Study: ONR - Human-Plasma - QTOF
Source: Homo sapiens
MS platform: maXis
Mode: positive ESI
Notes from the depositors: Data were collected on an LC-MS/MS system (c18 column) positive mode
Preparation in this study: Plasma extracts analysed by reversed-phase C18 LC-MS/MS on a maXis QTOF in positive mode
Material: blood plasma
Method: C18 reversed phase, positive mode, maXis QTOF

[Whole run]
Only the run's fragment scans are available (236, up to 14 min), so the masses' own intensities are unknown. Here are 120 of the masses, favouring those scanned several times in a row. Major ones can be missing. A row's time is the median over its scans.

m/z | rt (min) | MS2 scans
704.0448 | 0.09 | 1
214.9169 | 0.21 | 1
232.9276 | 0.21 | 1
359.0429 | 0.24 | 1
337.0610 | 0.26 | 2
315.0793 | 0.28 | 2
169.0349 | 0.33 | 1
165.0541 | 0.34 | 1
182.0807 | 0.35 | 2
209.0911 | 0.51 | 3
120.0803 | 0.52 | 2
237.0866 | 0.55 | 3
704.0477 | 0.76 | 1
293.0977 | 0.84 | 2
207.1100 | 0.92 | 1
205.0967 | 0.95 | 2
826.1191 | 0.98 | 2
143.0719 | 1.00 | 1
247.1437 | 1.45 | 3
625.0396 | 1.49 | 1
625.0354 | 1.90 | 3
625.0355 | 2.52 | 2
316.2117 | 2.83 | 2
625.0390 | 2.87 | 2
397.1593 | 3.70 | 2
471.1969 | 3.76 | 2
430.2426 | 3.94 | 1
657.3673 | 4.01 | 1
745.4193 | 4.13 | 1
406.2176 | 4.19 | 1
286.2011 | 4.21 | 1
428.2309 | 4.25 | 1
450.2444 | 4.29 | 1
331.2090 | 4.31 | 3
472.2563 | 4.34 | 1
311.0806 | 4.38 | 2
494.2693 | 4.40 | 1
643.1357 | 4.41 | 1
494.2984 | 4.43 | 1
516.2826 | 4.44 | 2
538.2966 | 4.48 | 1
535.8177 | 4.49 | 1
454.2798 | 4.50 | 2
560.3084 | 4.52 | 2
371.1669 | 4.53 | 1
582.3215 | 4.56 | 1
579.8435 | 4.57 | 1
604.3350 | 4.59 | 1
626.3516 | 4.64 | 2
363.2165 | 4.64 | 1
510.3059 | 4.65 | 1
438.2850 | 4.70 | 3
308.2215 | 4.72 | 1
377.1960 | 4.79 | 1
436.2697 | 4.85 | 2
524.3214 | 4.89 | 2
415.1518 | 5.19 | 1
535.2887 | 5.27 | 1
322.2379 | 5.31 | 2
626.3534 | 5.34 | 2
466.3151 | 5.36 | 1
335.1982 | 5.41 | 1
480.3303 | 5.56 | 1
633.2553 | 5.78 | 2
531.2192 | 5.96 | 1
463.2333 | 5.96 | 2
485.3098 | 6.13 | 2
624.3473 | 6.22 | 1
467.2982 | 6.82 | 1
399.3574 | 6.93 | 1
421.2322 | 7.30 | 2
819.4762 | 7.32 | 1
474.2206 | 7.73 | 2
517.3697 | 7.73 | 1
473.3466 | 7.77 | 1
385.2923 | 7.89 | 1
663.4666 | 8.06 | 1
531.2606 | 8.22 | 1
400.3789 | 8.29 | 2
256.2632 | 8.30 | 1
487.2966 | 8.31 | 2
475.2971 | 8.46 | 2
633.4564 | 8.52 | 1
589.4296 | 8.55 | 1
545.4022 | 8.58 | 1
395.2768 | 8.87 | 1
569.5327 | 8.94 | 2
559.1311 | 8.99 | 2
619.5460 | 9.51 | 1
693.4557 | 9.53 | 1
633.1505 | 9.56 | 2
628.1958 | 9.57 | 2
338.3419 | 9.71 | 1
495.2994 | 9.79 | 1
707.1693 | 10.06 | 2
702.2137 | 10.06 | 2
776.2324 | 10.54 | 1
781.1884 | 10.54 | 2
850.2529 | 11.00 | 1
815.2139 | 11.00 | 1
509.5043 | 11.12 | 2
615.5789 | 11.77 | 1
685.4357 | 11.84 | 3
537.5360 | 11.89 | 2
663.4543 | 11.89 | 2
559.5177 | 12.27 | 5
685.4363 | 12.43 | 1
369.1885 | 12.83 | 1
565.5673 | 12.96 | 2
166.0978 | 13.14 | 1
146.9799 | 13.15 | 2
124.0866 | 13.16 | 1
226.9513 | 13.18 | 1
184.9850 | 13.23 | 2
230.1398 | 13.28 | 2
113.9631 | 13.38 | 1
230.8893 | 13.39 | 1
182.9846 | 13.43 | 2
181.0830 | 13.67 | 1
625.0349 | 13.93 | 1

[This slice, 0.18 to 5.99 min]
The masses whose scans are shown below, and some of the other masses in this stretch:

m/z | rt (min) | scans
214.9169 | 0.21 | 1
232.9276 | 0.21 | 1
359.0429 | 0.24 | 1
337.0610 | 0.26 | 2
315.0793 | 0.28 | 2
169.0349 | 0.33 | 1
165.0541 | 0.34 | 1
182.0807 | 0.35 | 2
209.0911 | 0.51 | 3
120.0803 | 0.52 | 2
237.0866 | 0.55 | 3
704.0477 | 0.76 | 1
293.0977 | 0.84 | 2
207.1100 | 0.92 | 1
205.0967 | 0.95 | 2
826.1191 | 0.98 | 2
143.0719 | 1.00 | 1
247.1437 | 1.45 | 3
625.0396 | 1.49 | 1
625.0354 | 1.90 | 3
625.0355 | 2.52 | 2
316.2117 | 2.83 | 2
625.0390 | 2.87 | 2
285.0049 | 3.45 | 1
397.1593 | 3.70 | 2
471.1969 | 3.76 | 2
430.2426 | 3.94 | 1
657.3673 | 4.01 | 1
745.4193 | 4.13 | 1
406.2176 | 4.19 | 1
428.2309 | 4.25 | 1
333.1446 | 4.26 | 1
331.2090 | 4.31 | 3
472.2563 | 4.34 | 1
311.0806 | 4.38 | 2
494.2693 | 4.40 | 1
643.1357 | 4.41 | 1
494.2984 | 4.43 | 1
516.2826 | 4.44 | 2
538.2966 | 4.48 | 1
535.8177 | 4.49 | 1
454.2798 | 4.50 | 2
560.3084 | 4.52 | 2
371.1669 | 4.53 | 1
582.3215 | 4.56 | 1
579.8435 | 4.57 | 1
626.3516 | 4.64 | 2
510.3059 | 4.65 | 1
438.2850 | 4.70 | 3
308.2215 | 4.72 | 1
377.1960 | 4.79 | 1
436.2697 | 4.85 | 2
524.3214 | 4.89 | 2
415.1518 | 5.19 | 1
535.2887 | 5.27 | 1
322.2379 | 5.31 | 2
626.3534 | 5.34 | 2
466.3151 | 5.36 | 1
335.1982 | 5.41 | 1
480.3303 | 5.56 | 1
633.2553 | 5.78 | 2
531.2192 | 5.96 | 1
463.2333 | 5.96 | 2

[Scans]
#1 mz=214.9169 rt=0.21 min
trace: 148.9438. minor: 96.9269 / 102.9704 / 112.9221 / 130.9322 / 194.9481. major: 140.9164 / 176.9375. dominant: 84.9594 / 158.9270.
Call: Reads as inorganic or metal-containing ion. Estimated probability 0.80.

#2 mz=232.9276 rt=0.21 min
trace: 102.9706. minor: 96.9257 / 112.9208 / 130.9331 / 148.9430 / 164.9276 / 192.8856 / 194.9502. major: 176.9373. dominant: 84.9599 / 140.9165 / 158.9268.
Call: Reads as inorganic or metal-containing ion. Estimated probability 0.80.

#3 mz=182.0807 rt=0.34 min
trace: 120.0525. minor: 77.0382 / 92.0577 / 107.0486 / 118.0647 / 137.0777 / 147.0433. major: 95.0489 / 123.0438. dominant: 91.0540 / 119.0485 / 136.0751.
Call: Neutral formula C9H11NO3 ([M+H]+); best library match Tyrosine, SMILES NC(Cc1ccc(O)cc1)C(=O)O. Class: Organic acids and derivatives > Carboxylic acids and derivatives.
Annotated peaks: 77.0382 = C6H5+ phenyl | 91.0540 = C7H7+ benzyl/tropylium | 95.0489 = C6H7O+ (*c1ccc(O)cc1) | 107.0486 = C7H7O+ hydroxybenzyl | 118.0647 = C8H8N+ loss of CH2O2 + H2O | 119.0485 = C8H7O+ loss of CH5NO2 | 123.0438 = C7H7O2+ loss of C2H5NO | 136.0751 = C8H10NO+ tyrosine immonium | 147.0433 = C9H7O2+ loss of H2O + NH3

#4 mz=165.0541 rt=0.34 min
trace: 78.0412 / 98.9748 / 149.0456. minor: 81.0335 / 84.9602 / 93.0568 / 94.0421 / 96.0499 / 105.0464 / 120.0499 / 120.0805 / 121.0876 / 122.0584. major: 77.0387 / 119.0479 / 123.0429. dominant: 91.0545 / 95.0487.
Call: Comes out with scan 3, and together they fit one molecule, C9H11NO3, as [M+H]+ there and [M+H-NH3]+ here. Without that clue: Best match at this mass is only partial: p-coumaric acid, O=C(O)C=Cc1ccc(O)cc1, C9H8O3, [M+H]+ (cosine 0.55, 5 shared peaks). Tentative formulas, best first: C9H9O3+ 0.96. Assuming C9H9O3+: assigned ions: 123.0429 C7H7O2+, 119.0479 C8H7O+, 95.0487 C6H7O+, 91.0545 C7H7+, 81.0335 C5H5O+, 77.0387 C6H5+. Losses from the precursor: C2H2O to 123.0429, CH2O2 to 119.0479, C2H2O3 to 91.0545.

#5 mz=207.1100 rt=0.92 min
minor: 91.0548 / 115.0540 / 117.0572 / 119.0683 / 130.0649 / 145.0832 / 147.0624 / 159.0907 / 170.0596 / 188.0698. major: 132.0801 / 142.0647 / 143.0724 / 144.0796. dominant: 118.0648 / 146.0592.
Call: Tentative composition C9H16N2NaO2+. This ion alone may not settle the call.

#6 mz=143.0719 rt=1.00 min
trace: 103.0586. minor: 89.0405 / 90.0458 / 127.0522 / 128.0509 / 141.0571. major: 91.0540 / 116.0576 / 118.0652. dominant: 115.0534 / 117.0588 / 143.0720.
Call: Losses from the precursor: 3 H2O to 89.0405. Small ions: 115.0534 C9H7+, 91.0540 C7H7+.

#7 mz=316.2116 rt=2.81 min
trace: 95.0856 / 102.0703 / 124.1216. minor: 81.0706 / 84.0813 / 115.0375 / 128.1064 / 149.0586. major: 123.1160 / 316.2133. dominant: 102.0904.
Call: Likely formula C16H29NO5 ([M+H]+, ion C16H30NO5+). Estimated probability 0.90. Likely class: Fatty Acyls.
Candidates for C16H29NO5 [M+H]+, with the chance of each: 0.11 COC(=O)CCC(=O)OCCN1C(C)(C)CC(O)CC1(C)C | 0.03 CC1(C)CC(OC(=O)CCCC(=O)O)CC(C)(C)N1CCO (in silico) | 0.03 COC(=O)CCC(=O)OC1CC(C)(C)N(CCO)C(C)(C)C1 (in silico) | 0.83 other
Annotated peaks: 81.0706 = C6H9+ | 84.0813 = C5H10N+ | 95.0856 = C7H11+ | 102.0904 = C5H12NO+ | 115.0375 = C5H7O3+ | 123.1160 = C9H15+ loss of C7H15NO5 | 128.1064 = C7H14NO+ loss of C9H16O4 | 149.0586 = C9H9O2+ | 316.2133 = C16H30NO5+ (precursor)

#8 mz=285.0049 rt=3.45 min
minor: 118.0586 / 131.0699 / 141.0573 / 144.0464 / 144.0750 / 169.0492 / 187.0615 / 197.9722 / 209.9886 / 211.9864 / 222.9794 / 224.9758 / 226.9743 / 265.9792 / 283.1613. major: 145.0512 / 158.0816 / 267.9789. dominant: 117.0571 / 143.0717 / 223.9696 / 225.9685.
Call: Reads as metal adduct ion. Estimated probability 0.60.

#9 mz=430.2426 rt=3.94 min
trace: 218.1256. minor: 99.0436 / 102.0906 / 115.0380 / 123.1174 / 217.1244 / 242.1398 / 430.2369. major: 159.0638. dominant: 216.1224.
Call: Likely COC(=O)CCC(=O)OCCN1C(C)(C)CC(OC(=O)CCC(=O)OC)CC1(C)C (C21H35NO8, [M+H]+). Estimated probability 0.78. Likely class: Carboxylic acids and derivatives.
Candidates for C21H35NO8 [M+H]+, with the chance of each: 0.78 COC(=O)CCC(=O)OCCN1C(C)(C)CC(OC(=O)CCC(=O)OC)CC1(C)C | 0.22 other
Annotated peaks: 99.0436 = C5H7O2+ | 102.0906 = C5H12NO+ | 115.0380 = C5H7O3+ (*C(=O)CCC(=O)OC) | 123.1174 = C9H15+ | 159.0638 = C7H11O4+ (*CCOC(=O)CCC(=O)OC) | 216.1224 = C10H18NO4+

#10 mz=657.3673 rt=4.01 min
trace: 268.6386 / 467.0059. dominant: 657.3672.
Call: Tentative composition C28H58NaO15+. This ion alone may not settle the call.

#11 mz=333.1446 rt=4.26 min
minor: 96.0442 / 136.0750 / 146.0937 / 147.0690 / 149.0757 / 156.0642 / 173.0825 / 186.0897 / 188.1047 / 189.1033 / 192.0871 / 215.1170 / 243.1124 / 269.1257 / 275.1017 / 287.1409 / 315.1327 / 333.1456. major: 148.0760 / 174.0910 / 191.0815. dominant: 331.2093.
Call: Probably not a sample metabolite as such: calcium adduct ion, CaC11H25N4O5+. Estimated probability 0.53.

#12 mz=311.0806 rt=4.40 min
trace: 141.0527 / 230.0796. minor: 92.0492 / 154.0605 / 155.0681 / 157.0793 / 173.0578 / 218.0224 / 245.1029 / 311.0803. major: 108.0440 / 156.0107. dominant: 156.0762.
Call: Likely Sulfadimethoxine, COc1cc(NS(=O)(=O)c2ccc(N)cc2)nc(OC)n1 (C12H14N4O4S, [M+H]+). Estimated probability 0.79. Likely class: Benzene and substituted derivatives.
Candidates for C12H14N4O4S [M+H]+, with the chance of each: 0.79 Sulfadimethoxine, COc1cc(NS(=O)(=O)c2ccc(N)cc2)nc(OC)n1 | 0.09 sulphamoprine, COc1cc(OC)nc(NS(=O)(=O)c2ccc(N)cc2)n1 | 0.05 Sulfadoxine, COc1ncnc(NS(=O)(=O)c2ccc(N)cc2)c1OC | 0.07 other
Annotated peaks: 92.0492 = C6H6N+ (*c1ccc(N)cc1) | 108.0440 = C6H6NO+ | 154.0605 = C6H8N3O2+ (*Nc1cc(OC)nc(OC)n1) | 156.0107 = C6H6NO2S+ (*S(=O)(=O)c1ccc(N)cc1) | 156.0762 = C6H10N3O2+ (*Nc1cc(OC)nc(OC)n1) | 218.0224 = C6H8N3O4S+ (*S(=O)(=O)Nc1cc(OC)nc(OC)n1) | 245.1029 = C12H13N4O2+ loss of H2O2S | 311.0803 = C12H15N4O4S+ (precursor)

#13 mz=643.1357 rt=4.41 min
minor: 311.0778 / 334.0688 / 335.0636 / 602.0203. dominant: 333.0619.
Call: Appears at about the same time as scan 12, and together they fit one molecule, C12H14N4O4S, as [M+H]+ there and [2M+Na]+ here. The ion is then C24H28N8NaO8S2+.

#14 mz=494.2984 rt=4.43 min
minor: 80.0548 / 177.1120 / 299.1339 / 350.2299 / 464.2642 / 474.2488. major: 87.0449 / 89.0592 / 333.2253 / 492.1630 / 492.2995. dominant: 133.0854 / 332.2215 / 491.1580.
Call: Small ions: 89.0592 C4H9O2+, 87.0449 C4H7O2+.

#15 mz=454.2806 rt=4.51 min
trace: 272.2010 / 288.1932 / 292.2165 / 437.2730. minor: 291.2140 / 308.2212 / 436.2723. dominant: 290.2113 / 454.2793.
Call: Likely formula C24H39NO7 ([M+H]+, ion C24H40NO7+). Estimated probability 0.87.
Annotated peaks: 272.2010 = C18H26NO+ loss of C6H14O6 | 288.1932 = C18H26NO2+ loss of C6H14O5 | 290.2113 = C18H28NO2+ loss of C6H12O5 | 308.2212 = C18H30NO3+ loss of C6H10O4

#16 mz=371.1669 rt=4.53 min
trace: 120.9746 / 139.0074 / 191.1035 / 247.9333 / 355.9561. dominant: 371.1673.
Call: Tentative composition C16H28NaO8+. A better scan would help confirm this.

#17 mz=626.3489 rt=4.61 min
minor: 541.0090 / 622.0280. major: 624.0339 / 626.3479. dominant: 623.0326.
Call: Tentative composition C32H52NO11+. A better scan would help confirm this. Much of the strong signal is not assigned to this ion.

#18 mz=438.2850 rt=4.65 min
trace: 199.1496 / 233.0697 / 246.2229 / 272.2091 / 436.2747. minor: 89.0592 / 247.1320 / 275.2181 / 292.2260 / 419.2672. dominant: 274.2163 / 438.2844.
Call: Tentative composition C24H40NO6+. Estimated probability 0.57.
Annotated peaks: 247.1320 = C15H19O3+ loss of C9H21NO3 | 274.2163 = C18H28NO+ loss of C6H12O5 | 292.2260 = C18H30NO2+ loss of C6H10O4 | 438.2844 = C24H40NO6+ (precursor)

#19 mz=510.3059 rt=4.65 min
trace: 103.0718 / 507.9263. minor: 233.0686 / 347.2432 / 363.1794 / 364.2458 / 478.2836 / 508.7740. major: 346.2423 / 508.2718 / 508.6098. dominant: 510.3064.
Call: Tentative composition C27H44NO8+. A better scan would help confirm this.

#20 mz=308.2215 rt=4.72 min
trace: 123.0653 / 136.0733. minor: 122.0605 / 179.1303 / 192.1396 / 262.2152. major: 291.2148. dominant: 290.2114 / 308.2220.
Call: Likely formula C18H29NO3 ([M+H]+, ion C18H30NO3+). A better scan would help confirm this. Estimated probability 0.92.
Candidates for C18H29NO3 [M+H]+, with the chance of each: 0.05 1-hydroxy-12-(5-hydroxy-6-methylpyridin-2-yl)dodecan-6-one, Cc1nc(CCCCCCC(=O)CCCCCO)ccc1O | 0.03 12-(4-hydroxyanilino)dodecanoic acid, O=C(O)CCCCCCCCCCCNc1ccc(O)cc1 | 0.03 O=C(O)CC1(CN2CC3(CCCCC3)CC2=O)CCCCC1 | 0.89 other
Annotated peaks: 122.0605 = C7H8NO+ loss of C11H22O2 | 179.1303 = C11H17NO+• | 262.2152 = C17H28NO+ loss of CH2O2 | 290.2114 = C18H28NO2+ loss of H2O | 308.2220 = C18H30NO3+ (precursor)

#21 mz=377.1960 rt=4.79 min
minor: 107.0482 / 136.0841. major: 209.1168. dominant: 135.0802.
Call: Likely Bisphenol A bis(2,3-dihydroxypropyl) ether, CC(C)(c1ccc(OCC(O)CO)cc1)c1ccc(OCC(O)CO)cc1 (C21H28O6, [M+H]+). Estimated probability 0.85. Likely class: Benzene and substituted derivatives.
Candidates for C21H28O6 [M+H]+, with the chance of each: 0.85 Bisphenol A bis(2,3-dihydroxypropyl) ether, CC(C)(c1ccc(OCC(O)CO)cc1)c1ccc(OCC(O)CO)cc1 | 0.15 other
Annotated peaks: 107.0482 = C7H7O+ | 135.0802 = C9H11O+ | 209.1168 = C12H17O3+ (*C(C)(C)c1ccc(OCC(O)CO)cc1)

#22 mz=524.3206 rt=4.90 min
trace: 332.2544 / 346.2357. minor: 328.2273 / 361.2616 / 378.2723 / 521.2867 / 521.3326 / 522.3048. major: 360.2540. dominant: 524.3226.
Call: Likely formula C28H45NO8 ([M+H]+, ion C28H46NO8+). A better scan would help confirm this. Estimated probability 0.87.
Annotated peaks: 328.2273 = C21H30NO2+ loss of C7H16O6 | 346.2357 = C21H32NO3+ loss of C7H14O5 | 360.2540 = C22H34NO3+ loss of C6H12O5 | 361.2616 = C22H35NO3+• | 524.3226 = C28H46NO8+ (precursor)

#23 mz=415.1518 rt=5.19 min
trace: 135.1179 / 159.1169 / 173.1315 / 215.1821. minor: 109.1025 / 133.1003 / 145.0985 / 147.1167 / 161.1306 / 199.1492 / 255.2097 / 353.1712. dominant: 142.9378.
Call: Small ions: 147.1167 C11H15+, 133.1003 C10H13+.

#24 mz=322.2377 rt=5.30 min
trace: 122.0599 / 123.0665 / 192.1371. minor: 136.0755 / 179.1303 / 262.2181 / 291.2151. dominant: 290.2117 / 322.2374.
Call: Tentatively methyl 12-(5-hydroxy-6-methyl-2-pyridinyl)dodecanoate, COC(=O)CCCCCCCCCCCc1ccc(O)c(C)n1 or a related isomer (C19H31NO3, [M+H]+). Estimated probability 0.51.
Candidates for C19H31NO3 [M+H]+, with the chance of each: 0.27 methyl 12-(5-hydroxy-6-methyl-2-pyridinyl)dodecanoate, COC(=O)CCCCCCCCCCCc1ccc(O)c(C)n1 | 0.73 other
Annotated peaks: 122.0599 = C7H8NO+ | 136.0755 = C8H10NO+ loss of C11H22O2 | 179.1303 = C11H17NO+• | 192.1371 = C12H18NO+ loss of C7H14O2 | 290.2117 = C18H28NO2+ loss of CH4O | 322.2374 = C19H32NO3+ (precursor)

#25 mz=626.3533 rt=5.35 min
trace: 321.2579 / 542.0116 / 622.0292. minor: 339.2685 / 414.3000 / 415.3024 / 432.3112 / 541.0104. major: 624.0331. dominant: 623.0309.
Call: Likely formula C32H51NO11 ([M+H]+, ion C32H52NO11+). Much of the strong signal is not assigned to this ion.

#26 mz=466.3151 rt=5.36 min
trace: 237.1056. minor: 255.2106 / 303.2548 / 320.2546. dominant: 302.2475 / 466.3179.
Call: Tentative composition C26H44NO6+. A better scan would help confirm this. Estimated probability 0.74.
Annotated peaks: 255.2106 = C19H27+ | 302.2475 = C20H32NO+ loss of C6H12O5 | 303.2548 = C20H33NO+• | 466.3179 = C26H44NO6+ (precursor)

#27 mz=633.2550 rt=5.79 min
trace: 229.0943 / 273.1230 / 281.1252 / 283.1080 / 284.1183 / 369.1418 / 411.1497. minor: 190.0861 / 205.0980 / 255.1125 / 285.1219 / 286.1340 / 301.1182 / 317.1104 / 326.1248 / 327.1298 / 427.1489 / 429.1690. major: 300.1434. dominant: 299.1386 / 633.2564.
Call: Tentative composition C33H37N4O9+. Estimated probability 0.66.
Annotated peaks: 190.0861 = C11H12NO2+ | 205.0980 = C11H13N2O2+ | 255.1125 = C15H15N2O2+ | 273.1230 = C15H17N2O3+ | 283.1080 = C16H15N2O3+ | 284.1183 = C19H14N3+ | 285.1219 = C16H17N2O3+ | 286.1340 = C19H16N3+ | 299.1386 = C17H19N2O3+ | 301.1182 = C16H17N2O4+ | 327.1298 = C13H19N4O6+ | 411.1497 = C17H23N4O8+ | 427.1489 = C22H23N2O7+ | 429.1690 = C27H25O5+ | 633.2564 = C33H37N4O9+ (precursor)

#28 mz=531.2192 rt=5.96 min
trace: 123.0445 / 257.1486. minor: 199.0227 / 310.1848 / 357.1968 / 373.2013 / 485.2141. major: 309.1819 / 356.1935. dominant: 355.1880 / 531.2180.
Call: Likely formula C26H36O10 ([M+Na]+, ion C26H36NaO10+). Estimated probability 0.90.
Annotated peaks: 123.0445 = C7H7O2+ | 199.0227 = C8H7O6+ | 257.1486 = C15H22NaO2+ | 355.1880 = C20H28NaO4+ loss of C6H8O6 | 373.2013 = C22H29O5+ loss of C4H7NaO5 | 485.2141 = C25H34NaO8+ loss of CH2O2 | 531.2180 = C26H36NaO10+ (precursor)

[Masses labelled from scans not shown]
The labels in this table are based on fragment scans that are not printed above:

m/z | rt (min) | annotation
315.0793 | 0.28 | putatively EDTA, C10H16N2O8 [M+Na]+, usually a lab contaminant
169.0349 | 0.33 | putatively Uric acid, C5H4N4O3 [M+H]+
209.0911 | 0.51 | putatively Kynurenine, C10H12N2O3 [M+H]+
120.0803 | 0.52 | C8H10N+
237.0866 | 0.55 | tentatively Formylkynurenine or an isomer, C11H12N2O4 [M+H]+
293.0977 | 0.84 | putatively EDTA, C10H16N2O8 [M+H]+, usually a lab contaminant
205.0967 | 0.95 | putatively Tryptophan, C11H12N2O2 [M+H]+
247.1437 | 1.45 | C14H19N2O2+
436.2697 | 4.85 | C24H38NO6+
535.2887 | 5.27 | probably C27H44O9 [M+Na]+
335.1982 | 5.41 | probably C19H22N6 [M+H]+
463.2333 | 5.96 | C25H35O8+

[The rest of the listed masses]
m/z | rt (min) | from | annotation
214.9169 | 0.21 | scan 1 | probably an inorganic or metal-containing ion
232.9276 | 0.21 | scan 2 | probably an inorganic or metal-containing ion
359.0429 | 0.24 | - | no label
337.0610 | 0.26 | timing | probably [M+2Na-H]+ of the molecule that gives 315.0793 (putatively EDTA), usually a lab contaminant
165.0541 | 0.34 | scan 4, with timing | probably [M+H-NH3]+ of the molecule that gives 182.0807 (putatively Tyrosine)
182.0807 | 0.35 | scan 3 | putatively Tyrosine, C9H11NO3 [M+H]+
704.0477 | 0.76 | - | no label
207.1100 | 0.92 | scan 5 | tentatively C9H16N2NaO2+
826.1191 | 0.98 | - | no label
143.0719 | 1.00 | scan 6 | no label
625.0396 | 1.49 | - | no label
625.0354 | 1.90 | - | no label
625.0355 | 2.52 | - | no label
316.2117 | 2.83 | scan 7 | probably C16H29NO5 [M+H]+
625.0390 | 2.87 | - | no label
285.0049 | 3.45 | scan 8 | probably a metal adduct ion
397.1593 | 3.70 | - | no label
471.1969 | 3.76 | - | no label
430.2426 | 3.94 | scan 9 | likely COC(=O)CCC(=O)OCCN1C(C)(C)CC(OC(=O)CCC(=O)OC)CC1(C)C, C21H35NO8 [M+H]+, usually a lab contaminant
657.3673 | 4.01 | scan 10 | tentatively C28H58NaO15+
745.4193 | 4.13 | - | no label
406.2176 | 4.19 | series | likely an ethoxylated polymer, one of a series with steps of C2H4O
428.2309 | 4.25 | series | likely an ethoxylated polymer, one of a series with steps of C2H4O
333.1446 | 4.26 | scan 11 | probably a calcium adduct ion
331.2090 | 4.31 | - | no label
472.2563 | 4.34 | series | likely an ethoxylated polymer, one of a series with steps of C2H4O
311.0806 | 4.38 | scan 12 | likely Sulfadimethoxine, C12H14N4O4S [M+H]+, often an added standard
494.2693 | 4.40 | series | likely an ethoxylated polymer, one of a series with steps of C2H4O
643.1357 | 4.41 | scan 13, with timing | probably [2M+Na]+ of the molecule that gives 311.0806 (likely Sulfadimethoxine), often an added standard
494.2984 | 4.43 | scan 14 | no label
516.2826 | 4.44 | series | likely an ethoxylated polymer, one of a series with steps of C2H4O
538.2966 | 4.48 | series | likely an ethoxylated polymer, one of a series with steps of C2H4O
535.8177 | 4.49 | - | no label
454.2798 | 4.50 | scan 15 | probably C24H39NO7 [M+H]+
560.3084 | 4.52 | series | likely an ethoxylated polymer, one of a series with steps of C2H4O
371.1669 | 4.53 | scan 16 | tentatively C16H28NaO8+
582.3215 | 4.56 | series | likely an ethoxylated polymer, one of a series with steps of C2H4O
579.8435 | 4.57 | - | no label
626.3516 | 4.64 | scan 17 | tentatively C32H52NO11+ (the spectrum may be mixed), in a PEG-type series, so probably a contaminant
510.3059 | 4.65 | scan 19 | tentatively C27H44NO8+
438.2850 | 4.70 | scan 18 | tentatively C24H40NO6+
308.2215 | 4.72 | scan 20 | probably C18H29NO3 [M+H]+
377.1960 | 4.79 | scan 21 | likely Bisphenol A bis(2,3-dihydroxypropyl) ether, C21H28O6 [M+H]+, usually a lab contaminant
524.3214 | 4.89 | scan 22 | probably C28H45NO8 [M+H]+
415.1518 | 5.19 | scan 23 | no label
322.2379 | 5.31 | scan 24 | tentatively methyl 12-(5-hydroxy-6-methyl-2-pyridinyl)dodecanoate or an isomer, C19H31NO3 [M+H]+
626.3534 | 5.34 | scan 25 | probably C32H51NO11 [M+H]+ (the spectrum may be mixed)
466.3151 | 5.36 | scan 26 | tentatively C26H44NO6+
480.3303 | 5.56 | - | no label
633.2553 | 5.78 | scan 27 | tentatively C33H37N4O9+
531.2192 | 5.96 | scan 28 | probably C26H36O10 [M+Na]+

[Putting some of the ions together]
- At 0.28 min, 2 masses probably come from one molecule, putatively EDTA (C10H16N2O8), usually a lab contaminant: 315.0793 [M+Na]+ and 337.0610 [M+2Na-H]+.
- At 0.35 min, 2 masses probably come from one molecule, putatively Tyrosine (C9H11NO3): 182.0807 [M+H]+ and 165.0541 [M+H-NH3]+.
- At 4.38 min, 2 masses probably come from one molecule, likely Sulfadimethoxine (C12H14N4O4S), often an added standard: 311.0806 [M+H]+ and 643.1357 [2M+Na]+.